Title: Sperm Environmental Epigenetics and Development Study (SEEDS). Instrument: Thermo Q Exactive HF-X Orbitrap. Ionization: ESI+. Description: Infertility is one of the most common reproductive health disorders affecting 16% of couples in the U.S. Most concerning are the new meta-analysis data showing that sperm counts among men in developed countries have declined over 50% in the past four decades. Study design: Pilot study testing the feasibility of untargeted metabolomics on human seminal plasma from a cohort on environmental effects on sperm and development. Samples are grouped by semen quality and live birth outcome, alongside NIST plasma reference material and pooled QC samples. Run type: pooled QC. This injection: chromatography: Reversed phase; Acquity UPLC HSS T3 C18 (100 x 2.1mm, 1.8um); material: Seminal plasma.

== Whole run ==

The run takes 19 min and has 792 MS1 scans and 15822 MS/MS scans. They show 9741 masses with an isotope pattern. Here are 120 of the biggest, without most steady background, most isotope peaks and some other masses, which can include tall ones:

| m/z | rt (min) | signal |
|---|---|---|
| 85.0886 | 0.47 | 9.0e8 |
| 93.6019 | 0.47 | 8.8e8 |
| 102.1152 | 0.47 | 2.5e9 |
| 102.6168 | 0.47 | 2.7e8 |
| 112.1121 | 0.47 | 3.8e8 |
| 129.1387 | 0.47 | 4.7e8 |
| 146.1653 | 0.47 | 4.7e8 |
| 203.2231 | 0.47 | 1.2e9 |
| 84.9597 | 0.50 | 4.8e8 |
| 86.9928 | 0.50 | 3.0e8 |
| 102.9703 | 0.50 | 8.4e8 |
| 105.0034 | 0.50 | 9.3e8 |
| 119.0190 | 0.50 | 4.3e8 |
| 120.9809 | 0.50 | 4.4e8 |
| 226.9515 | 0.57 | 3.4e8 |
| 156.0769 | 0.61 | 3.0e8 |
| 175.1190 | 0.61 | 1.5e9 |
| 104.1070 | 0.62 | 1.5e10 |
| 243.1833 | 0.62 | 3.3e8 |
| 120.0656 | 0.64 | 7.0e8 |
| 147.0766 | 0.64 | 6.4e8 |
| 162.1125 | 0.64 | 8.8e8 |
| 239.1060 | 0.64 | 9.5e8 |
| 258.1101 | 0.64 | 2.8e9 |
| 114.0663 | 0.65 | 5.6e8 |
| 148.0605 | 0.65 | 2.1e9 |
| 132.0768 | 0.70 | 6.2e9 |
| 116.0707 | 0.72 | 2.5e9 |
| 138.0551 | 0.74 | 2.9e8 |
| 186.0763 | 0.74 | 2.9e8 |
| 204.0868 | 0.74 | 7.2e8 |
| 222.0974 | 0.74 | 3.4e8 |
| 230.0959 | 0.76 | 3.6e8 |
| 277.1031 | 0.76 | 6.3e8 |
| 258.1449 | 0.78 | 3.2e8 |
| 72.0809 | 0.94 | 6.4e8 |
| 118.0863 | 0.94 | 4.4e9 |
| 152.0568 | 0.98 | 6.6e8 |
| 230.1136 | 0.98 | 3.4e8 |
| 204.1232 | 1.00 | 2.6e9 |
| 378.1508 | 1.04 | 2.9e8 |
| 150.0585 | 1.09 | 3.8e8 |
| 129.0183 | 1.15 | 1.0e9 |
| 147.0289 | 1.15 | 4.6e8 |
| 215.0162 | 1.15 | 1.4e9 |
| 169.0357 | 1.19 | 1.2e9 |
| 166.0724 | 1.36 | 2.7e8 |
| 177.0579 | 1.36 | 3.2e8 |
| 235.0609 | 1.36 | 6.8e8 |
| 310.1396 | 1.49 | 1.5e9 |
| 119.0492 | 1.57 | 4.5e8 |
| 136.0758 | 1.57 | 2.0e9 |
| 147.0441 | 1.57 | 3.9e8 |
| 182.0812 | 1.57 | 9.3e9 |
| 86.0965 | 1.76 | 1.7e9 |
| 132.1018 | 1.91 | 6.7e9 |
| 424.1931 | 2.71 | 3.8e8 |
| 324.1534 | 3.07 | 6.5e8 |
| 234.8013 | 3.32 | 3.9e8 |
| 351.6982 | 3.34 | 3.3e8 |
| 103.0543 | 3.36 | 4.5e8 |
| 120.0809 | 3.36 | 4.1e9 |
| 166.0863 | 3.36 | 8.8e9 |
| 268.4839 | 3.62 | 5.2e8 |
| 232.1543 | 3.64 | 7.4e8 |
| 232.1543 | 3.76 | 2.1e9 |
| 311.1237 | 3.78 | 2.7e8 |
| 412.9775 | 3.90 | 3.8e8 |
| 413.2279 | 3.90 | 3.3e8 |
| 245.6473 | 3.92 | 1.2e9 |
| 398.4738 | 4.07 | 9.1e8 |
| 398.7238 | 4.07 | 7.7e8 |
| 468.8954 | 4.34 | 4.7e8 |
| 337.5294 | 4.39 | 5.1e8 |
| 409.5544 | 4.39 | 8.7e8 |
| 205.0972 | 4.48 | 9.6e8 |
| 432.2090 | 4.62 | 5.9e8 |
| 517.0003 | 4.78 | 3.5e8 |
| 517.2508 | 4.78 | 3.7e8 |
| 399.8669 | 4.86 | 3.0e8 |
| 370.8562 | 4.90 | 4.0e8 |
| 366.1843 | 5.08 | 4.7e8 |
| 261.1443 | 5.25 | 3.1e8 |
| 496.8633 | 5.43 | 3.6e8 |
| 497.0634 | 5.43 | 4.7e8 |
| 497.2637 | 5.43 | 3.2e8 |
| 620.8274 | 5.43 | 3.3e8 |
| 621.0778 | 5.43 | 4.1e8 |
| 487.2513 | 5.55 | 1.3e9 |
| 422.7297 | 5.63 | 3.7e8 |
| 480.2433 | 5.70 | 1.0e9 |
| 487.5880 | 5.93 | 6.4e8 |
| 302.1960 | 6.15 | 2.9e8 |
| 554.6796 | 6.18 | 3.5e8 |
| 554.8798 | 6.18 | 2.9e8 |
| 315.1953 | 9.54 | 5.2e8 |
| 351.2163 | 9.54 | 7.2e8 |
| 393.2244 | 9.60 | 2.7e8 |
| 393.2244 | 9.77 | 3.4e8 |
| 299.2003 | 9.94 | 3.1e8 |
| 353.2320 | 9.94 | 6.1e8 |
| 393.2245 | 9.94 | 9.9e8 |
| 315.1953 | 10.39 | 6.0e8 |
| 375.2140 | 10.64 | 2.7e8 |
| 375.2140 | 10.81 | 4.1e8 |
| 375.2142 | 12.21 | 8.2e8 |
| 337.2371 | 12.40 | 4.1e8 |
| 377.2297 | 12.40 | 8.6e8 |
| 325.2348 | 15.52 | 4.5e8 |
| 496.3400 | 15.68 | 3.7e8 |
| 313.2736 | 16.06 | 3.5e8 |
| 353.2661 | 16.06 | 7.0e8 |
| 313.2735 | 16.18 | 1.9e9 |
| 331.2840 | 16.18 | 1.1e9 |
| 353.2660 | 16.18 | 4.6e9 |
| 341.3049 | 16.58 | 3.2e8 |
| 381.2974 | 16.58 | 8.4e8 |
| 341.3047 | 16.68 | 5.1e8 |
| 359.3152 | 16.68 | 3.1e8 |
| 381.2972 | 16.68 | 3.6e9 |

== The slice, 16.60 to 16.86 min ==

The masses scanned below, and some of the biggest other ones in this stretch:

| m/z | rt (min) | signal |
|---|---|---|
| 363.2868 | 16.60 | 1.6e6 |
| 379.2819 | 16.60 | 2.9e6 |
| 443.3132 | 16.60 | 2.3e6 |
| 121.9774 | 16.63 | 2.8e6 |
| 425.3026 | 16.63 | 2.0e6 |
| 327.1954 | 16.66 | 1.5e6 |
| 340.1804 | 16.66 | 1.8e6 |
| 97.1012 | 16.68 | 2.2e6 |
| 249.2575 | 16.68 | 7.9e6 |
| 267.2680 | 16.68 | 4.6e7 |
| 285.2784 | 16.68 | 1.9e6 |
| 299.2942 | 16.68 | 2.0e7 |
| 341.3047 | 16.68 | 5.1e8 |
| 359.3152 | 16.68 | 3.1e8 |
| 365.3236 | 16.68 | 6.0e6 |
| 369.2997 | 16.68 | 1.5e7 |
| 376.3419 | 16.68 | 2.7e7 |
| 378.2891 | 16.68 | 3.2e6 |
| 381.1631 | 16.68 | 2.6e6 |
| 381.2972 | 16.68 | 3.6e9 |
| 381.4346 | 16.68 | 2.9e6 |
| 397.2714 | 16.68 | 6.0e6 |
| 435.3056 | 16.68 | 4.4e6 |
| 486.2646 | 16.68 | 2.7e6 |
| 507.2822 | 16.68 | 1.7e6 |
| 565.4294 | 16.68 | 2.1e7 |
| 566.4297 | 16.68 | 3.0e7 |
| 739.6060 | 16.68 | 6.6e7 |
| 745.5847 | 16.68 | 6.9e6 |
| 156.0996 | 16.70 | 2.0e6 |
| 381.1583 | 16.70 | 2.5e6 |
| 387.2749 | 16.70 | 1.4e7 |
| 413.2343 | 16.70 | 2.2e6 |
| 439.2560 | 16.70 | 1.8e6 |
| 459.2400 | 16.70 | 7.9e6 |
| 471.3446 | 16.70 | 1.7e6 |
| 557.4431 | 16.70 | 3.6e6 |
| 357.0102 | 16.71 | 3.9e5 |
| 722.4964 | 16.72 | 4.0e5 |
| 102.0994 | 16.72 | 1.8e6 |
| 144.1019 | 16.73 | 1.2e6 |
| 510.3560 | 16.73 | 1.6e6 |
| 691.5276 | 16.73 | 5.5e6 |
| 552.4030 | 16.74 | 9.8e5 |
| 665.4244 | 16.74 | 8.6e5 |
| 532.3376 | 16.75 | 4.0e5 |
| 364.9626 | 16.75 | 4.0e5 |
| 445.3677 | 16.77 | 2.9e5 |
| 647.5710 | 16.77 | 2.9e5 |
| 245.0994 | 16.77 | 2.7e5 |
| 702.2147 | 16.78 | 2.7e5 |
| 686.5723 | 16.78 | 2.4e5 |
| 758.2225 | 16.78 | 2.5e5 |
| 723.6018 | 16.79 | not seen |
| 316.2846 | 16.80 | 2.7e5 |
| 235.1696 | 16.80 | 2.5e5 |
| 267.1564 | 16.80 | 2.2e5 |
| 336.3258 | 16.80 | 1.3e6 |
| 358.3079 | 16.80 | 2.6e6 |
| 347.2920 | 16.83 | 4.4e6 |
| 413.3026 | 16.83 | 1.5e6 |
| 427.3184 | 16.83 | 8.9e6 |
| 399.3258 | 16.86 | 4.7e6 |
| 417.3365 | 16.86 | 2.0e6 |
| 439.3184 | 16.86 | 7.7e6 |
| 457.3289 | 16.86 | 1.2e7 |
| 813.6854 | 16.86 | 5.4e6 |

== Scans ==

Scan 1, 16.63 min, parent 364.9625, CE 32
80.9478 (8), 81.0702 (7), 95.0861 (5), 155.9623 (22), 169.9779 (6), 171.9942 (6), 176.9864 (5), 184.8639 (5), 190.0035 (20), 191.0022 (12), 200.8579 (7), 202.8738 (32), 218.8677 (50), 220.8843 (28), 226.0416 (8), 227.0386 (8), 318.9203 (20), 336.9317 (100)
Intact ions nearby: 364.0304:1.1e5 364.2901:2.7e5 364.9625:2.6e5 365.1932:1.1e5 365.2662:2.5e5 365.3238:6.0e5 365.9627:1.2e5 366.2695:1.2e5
Reads as inorganic or metal-containing ion. This scan alone may not settle the call. The spectrum may be mixed.

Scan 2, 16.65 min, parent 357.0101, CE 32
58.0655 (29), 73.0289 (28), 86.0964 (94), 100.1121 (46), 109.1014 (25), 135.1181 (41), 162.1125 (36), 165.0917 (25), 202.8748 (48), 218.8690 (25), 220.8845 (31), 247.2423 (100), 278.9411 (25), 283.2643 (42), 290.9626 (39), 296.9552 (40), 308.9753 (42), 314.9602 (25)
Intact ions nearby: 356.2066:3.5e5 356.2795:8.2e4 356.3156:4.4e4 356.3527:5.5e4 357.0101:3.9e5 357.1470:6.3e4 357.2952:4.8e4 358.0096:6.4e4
Reads as inorganic or metal-containing ion. This scan alone may not settle the call.

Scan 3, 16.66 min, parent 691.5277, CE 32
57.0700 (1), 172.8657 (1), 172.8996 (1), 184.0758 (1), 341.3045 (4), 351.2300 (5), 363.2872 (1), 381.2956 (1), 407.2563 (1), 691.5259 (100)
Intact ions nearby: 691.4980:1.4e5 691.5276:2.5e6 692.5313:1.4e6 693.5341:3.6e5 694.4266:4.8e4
Best ion formula, uncertain: C43H72NaO5+.
Fragment ions: 691.5259 = precursor | 407.2563 = C25H36NaO3+ | 363.2872 = C21H40NaO3+ | 351.2300 = C22H32NaO2+ | 341.3045 = C21H41O3+ | 57.0700 = C4H9+

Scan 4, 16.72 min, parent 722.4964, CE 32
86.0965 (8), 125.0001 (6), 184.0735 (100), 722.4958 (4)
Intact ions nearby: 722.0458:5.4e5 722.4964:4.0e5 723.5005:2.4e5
A weak lead: PC 29:1;O2, C37H72NO10P, [M+H]+. The spectrum may be mixed.
Fragment ions: 722.4958 = precursor | 184.0735 = C5H15NO4P+ | 125.0001 = C2H6O4P+ | 86.0965 = C5H12N+

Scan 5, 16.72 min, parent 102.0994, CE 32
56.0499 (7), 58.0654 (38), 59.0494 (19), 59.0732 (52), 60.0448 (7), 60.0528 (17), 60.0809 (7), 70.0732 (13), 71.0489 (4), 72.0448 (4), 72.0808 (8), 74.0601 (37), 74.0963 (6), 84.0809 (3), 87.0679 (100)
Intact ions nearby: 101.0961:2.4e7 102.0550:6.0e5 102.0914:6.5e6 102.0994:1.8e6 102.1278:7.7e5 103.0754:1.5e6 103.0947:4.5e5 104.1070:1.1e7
No confident match or formula. The spectrum may be mixed.

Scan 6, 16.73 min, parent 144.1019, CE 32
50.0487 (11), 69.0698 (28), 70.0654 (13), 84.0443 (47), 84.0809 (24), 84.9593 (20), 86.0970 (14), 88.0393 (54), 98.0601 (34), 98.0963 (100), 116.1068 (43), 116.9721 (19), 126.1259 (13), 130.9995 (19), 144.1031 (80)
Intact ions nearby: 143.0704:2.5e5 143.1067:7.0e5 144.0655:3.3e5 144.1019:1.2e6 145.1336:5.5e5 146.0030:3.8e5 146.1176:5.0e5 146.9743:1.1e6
Composition C7H14NO2+; not identified further.
Fragment ions: 144.1031 = precursor | 116.1068 = C6H14NO+ (loss of CO) | 98.0963 = C6H12N+ (loss of CH2O2) | 98.0601 = C5H8NO+ (loss of C2H6O) | 88.0393 = C3H6NO2+ (loss of C4H8) | 86.0970 = C5H12N+ (loss of C2H2O2) | 84.0809 = C5H10N+ (loss of C2H4O2) | 84.0443 = C4H6NO+ (loss of C3H8O) | 70.0654 = C4H8N+ (loss of C3H6O2) | 69.0698 = C5H9+ (loss of C2H5NO2)

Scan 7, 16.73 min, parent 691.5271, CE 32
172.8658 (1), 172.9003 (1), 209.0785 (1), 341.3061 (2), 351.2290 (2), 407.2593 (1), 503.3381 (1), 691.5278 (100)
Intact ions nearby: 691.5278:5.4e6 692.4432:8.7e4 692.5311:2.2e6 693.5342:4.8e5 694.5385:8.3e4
Best ion formula, uncertain: C43H72NaO5+.
Fragment ions: 691.5278 = precursor | 351.2290 = C22H32NaO2+ | 341.3061 = C21H41O3+ | 209.0785 = C9H14NaO4+

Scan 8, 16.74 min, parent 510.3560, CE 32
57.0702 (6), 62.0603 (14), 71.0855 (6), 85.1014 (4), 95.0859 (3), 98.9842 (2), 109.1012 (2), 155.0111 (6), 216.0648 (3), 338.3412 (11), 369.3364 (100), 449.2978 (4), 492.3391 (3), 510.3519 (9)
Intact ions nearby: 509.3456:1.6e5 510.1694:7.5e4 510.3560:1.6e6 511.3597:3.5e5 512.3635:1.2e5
lysophosphatidylethanolamine; LPE 20:0; C25H52NO7P; [M+H]+.
Fragment ions: 510.3519 = precursor | 369.3364 = C23H45O3+ | 338.3412 = C22H44NO+ | 155.0111 = C3H8O5P+ | 71.0855 = C5H11+ | 62.0603 = C2H8NO+ | 57.0702 = C4H9+

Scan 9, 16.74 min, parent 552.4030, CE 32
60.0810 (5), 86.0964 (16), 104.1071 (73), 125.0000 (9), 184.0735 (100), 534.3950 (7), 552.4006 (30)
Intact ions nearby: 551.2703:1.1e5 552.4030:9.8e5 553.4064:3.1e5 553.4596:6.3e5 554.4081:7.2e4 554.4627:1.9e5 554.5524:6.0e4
Fragments are those of a lysophosphatidylcholine. Mass fits LPC 20:0, C28H58NO7P, as [M+H]+.
Fragment ions: 552.4006 = precursor | 184.0735 = C5H15NO4P+ | 125.0000 = C2H6O4P+ | 104.1071 = C5H14NO+ | 86.0964 = C5H12N+ | 60.0810 = C3H10N+

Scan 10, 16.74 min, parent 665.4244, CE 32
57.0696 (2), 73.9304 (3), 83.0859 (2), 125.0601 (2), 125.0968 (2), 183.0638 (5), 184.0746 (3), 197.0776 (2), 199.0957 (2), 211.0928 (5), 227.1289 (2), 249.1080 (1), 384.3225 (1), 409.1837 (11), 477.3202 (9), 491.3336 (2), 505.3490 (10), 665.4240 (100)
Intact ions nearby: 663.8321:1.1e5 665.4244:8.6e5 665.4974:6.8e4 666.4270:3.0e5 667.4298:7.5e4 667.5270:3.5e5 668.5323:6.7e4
Best ion formula, uncertain: C35H62NaO10+.
Fragment ions: 665.4240 = precursor | 505.3490 = C28H50NaO6+ | 491.3336 = C27H48NaO6+ | 409.1837 = C19H30NaO8+ | 227.1289 = C12H19O4+ | 199.0957 = C10H15O4+ | 197.0776 = C8H14NaO4+ | 183.0638 = C7H12NaO4+ | 125.0968 = C8H13O+ | 125.0601 = C7H9O2+ | 83.0859 = C6H11+ | 57.0696 = C4H9+

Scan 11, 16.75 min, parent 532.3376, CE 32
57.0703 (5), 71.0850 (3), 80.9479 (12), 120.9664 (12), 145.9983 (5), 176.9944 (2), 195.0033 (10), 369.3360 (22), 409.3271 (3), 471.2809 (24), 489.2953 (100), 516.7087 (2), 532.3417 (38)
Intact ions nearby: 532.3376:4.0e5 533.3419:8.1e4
A weak lead: LPE 20:0, C25H52NO7P, [M+Na]+.
Fragment ions: 532.3417 = precursor | 489.2953 = C23H47NaO7P+ (loss of C2H5N) | 369.3360 = C23H45O3+ | 195.0033 = C3H9NaO6P+ | 145.9983 = C2H6NNaO3P+ | 57.0703 = C4H9+

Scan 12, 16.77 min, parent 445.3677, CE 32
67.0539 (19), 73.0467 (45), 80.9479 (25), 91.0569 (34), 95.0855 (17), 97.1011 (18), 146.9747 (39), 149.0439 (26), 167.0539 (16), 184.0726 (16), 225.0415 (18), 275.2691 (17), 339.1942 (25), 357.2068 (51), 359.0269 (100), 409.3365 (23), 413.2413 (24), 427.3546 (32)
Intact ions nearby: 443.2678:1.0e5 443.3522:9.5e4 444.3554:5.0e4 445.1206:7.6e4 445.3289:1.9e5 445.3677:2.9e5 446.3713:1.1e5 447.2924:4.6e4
Best ion formula, uncertain: C29H49O3+. This spectrum alone may not be enough to confirm it.

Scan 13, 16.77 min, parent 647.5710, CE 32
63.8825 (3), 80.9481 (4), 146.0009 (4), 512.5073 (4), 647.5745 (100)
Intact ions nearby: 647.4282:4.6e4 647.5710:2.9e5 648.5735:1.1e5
Reads as inorganic or metal-containing ion.

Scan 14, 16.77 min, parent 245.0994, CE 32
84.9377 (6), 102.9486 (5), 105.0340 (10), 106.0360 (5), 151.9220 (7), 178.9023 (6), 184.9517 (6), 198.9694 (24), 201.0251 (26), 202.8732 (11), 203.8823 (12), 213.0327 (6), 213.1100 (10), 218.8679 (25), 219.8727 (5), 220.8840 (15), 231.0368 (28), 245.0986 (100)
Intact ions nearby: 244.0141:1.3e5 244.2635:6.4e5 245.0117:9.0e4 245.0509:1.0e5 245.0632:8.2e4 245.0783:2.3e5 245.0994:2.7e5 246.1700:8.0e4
Unknown. The spectrum may be mixed.

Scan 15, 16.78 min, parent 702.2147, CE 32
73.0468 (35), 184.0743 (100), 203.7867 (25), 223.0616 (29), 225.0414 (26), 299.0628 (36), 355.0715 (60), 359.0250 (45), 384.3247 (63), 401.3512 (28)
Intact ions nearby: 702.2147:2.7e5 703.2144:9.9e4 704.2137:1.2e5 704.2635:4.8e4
Reads as siloxane background ion.

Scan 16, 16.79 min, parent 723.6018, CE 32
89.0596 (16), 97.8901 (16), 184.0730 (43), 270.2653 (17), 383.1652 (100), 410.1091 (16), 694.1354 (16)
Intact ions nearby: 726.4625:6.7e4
Best ion formula, uncertain: C39H84N2O7P+.

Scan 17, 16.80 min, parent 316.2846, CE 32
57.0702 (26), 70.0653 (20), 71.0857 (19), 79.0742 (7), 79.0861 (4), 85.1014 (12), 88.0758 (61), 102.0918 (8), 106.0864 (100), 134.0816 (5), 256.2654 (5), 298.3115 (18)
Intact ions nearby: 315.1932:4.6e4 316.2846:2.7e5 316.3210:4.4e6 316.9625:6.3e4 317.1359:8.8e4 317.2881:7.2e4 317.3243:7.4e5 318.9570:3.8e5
Ion C18H38NO3+, likely [M+H]+ of C18H37NO3; structure open. The spectrum may be mixed.
Fragment ions: 134.0816 = C5H12NO3+ | 106.0864 = C4H12NO2+ | 102.0918 = C5H12NO+ | 88.0758 = C4H10NO+ | 85.1014 = C6H13+ | 71.0857 = C5H11+ | 70.0653 = C4H8N+ | 57.0702 = C4H9+
Ranked candidates for C18H37NO3 [M+H]+: 0.25 N,N-bis(2-hydroxyethyl)tetradecanamide, CCCCCCCCCCCCCC(=O)N(CCO)CCO | 0.75 none of these

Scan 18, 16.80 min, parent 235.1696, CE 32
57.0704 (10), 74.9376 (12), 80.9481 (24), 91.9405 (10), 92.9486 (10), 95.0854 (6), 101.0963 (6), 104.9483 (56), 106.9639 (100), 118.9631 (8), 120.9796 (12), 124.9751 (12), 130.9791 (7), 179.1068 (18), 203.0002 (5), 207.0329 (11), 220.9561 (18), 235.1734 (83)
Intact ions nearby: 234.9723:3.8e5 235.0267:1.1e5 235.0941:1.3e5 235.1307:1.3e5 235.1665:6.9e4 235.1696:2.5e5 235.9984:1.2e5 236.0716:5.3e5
Fragments with one fitting formula: 101.0963 C6H13O+, 95.0854 C7H11+, 57.0704 C4H9+. The spectrum may be mixed.

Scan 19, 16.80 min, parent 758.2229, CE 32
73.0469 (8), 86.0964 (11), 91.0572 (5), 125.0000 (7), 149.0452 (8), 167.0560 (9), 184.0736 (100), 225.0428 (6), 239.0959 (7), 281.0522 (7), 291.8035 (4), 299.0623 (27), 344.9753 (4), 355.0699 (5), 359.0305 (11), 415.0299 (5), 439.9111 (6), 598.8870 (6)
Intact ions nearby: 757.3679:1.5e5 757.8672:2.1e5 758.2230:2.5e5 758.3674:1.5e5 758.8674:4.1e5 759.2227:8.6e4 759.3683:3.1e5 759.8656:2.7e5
Reads as siloxane background ion. This scan alone may not settle the call. The spectrum may be mixed.

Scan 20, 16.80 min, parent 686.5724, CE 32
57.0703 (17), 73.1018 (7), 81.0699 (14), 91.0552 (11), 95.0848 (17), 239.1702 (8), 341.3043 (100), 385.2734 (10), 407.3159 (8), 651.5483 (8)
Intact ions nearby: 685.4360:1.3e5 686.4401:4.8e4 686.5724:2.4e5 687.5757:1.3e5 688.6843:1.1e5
Best ion formula, uncertain: C43H76NO5+.
Fragment ions: 407.3159 = C25H43O4+ | 385.2734 = C25H37O3+ | 341.3043 = C21H41O3+ | 95.0848 = C7H11+ | 91.0552 = C7H7+ | 81.0699 = C6H9+ | 73.1018 = C5H13+ | 57.0703 = C4H9+

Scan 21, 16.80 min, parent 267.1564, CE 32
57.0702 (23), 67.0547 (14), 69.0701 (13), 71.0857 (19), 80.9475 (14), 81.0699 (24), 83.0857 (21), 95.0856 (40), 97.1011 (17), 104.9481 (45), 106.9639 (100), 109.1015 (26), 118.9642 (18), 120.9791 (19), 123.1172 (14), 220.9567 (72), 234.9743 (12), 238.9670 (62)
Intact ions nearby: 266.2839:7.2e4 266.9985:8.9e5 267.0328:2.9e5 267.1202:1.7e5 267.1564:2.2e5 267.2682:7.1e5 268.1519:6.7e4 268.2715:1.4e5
Fragments with one fitting formula: 123.1172 C9H15+, 109.1015 C8H13+, 97.1011 C7H13+, 95.0856 C7H11+, 83.0857 C6H11+, 81.0699 C6H9+, 71.0857 C5H11+, 69.0701 C5H9+, 67.0547 C5H7+, 57.0702 C4H9+. The spectrum may be mixed.

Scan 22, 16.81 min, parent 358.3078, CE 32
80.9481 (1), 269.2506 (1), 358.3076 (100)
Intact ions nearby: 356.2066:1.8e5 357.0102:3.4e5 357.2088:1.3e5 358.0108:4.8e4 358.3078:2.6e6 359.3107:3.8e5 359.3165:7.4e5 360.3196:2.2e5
Composition C22H41NNaO+; not identified further. Another ion of the same compound would help confirm this.

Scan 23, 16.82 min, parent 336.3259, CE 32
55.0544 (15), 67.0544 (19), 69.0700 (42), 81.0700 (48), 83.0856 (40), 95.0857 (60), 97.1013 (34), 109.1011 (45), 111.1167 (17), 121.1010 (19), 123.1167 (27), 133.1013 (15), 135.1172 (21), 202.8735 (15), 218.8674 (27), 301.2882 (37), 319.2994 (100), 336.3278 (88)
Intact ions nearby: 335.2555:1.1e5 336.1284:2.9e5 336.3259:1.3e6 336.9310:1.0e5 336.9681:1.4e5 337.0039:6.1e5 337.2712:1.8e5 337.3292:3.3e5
Ion C22H42NO+, likely [M+H]+ of C22H41NO; structure open.
Fragment ions: 336.3278 = precursor | 319.2994 = C22H39O+ (loss of NH3) | 301.2882 = C22H37+ (loss of H2O + NH3) | 135.1172 = C10H15+ | 133.1013 = C10H13+ | 123.1167 = C9H15+ | 121.1010 = C9H13+ | 111.1167 = C8H15+ | 109.1011 = C8H13+ | 97.1013 = C7H13+ | 95.0857 = C7H11+ | 83.0856 = C6H11+ | 81.0700 = C6H9+ | 69.0700 = C5H9+ | 67.0544 = C5H7+ | 55.0544 = C4H7+

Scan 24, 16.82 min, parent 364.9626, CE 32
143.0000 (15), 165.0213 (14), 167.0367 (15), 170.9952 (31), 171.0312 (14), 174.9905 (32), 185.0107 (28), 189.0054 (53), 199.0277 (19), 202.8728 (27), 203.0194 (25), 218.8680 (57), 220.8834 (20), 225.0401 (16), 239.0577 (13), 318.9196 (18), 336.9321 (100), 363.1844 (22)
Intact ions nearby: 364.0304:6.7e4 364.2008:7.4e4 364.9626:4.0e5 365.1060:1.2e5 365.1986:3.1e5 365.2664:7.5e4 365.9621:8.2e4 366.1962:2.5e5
Reads as inorganic or metal-containing ion. This scan alone may not settle the call. The spectrum may be mixed.

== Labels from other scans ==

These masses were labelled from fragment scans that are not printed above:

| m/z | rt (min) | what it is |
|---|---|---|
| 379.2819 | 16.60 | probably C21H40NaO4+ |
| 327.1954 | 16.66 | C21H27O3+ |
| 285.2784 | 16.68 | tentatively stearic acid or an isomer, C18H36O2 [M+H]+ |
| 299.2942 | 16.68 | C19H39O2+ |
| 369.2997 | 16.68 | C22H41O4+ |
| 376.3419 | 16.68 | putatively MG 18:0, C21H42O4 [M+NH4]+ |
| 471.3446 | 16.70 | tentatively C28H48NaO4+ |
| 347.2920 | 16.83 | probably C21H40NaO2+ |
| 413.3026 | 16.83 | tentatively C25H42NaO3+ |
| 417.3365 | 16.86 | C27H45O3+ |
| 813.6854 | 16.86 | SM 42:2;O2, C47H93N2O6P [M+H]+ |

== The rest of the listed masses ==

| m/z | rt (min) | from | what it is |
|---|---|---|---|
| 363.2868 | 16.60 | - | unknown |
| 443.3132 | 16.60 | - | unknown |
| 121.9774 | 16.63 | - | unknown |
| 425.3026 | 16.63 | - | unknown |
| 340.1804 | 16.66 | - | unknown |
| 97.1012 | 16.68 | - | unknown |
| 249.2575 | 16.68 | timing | probably [M+H-2H2O]+ of the molecule that gives 285.2784 (tentatively stearic acid or an isomer) |
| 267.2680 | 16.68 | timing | probably [M+H-H2O]+ of the molecule that gives 285.2784 (tentatively stearic acid or an isomer) |
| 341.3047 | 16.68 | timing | probably [M+H-H2O]+ of the molecule that gives 376.3419 (putatively MG 18:0) |
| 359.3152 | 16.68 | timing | probably [M+H]+ of the molecule that gives 376.3419 (putatively MG 18:0) |
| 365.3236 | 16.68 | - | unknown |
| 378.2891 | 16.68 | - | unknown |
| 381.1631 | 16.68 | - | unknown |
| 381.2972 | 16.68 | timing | probably [M+Na]+ of the molecule that gives 376.3419 (putatively MG 18:0) |
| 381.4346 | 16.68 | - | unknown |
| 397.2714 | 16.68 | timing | probably [M+K]+ of the molecule that gives 376.3419 (putatively MG 18:0) |
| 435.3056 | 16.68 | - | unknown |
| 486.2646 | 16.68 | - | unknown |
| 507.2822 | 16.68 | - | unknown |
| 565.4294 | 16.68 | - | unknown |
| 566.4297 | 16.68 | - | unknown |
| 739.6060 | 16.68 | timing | probably [2M+Na]+ of the molecule that gives 376.3419 (putatively MG 18:0) |
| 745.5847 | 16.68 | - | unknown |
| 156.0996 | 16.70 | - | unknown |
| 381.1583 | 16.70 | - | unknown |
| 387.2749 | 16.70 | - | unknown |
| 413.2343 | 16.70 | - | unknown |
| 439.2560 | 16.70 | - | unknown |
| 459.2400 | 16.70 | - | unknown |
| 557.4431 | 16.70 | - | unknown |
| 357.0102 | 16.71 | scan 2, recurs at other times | probably an inorganic or metal-containing ion (perhaps background, or a peak's tail) |
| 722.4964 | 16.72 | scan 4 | tentatively PC 29:1;O2, C37H72NO10P [M+H]+ (the spectrum may be mixed) |
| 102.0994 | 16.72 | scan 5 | unknown |
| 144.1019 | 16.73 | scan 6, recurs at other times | C7H14NO2+ (perhaps background, or a peak's tail) |
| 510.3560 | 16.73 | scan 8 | LPE 20:0, C25H52NO7P [M+H]+ |
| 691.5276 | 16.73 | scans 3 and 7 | tentatively C43H72NaO5+ |
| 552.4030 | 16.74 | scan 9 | LPC 20:0, C28H58NO7P [M+H]+ |
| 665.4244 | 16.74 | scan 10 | tentatively C35H62NaO10+ |
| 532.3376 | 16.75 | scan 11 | tentatively LPE 20:0, C25H52NO7P [M+Na]+ |
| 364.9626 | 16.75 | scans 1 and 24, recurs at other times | probably an inorganic or metal-containing ion (perhaps background, or a peak's tail) |
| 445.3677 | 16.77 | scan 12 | tentatively C29H49O3+ |
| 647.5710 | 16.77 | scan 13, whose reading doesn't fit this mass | unknown |
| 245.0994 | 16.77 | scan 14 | unknown |
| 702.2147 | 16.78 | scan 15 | probably a siloxane background ion |
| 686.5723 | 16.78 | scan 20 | tentatively C43H76NO5+ |
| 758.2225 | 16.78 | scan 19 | probably a siloxane background ion |
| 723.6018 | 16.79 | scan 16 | tentatively C39H84N2O7P+ (not in the survey scan, so doubtful) |
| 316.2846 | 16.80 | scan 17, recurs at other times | probably C18H37NO3 [M+H]+ (the spectrum may be mixed) (perhaps background, or a peak's tail) |
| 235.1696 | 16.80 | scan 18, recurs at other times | unknown (perhaps background, or a peak's tail) |
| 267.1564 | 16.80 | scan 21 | unknown |
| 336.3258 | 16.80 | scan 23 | probably C22H41NO [M+H]+ |
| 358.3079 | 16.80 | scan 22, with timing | probably [M+Na]+ of the molecule that gives 336.3258 (C22H41NO) |
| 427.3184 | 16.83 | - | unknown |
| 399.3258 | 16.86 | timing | probably [M+H-H2O]+ of the molecule that gives 417.3365 (C27H44O3) |
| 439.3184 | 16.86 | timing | probably [M+Na]+ of the molecule that gives 417.3365 (C27H44O3) |
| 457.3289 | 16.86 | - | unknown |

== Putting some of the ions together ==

- At 16.68 min, 6 masses probably come from one molecule, putatively MG 18:0 (C21H42O4): 376.3419 [M+NH4]+, 359.3152 [M+H]+, 381.2972 [M+Na]+, 397.2714 [M+K]+, 341.3047 [M+H-H2O]+ and 739.6060 [2M+Na]+.
- At 16.68 min, 3 masses probably come from one molecule, tentatively stearic acid or an isomer (C18H36O2): 285.2784 [M+H]+, 267.2680 [M+H-H2O]+ and 249.2575 [M+H-2H2O]+.
- At 16.80 min, 2 masses probably come from one molecule, C22H41NO: 336.3258 [M+H]+ and 358.3079 [M+Na]+.
- At 16.86 min, 3 masses probably come from one molecule, C27H44O3: 417.3365 [M+H]+, 439.3184 [M+Na]+ and 399.3258 [M+H-H2O]+.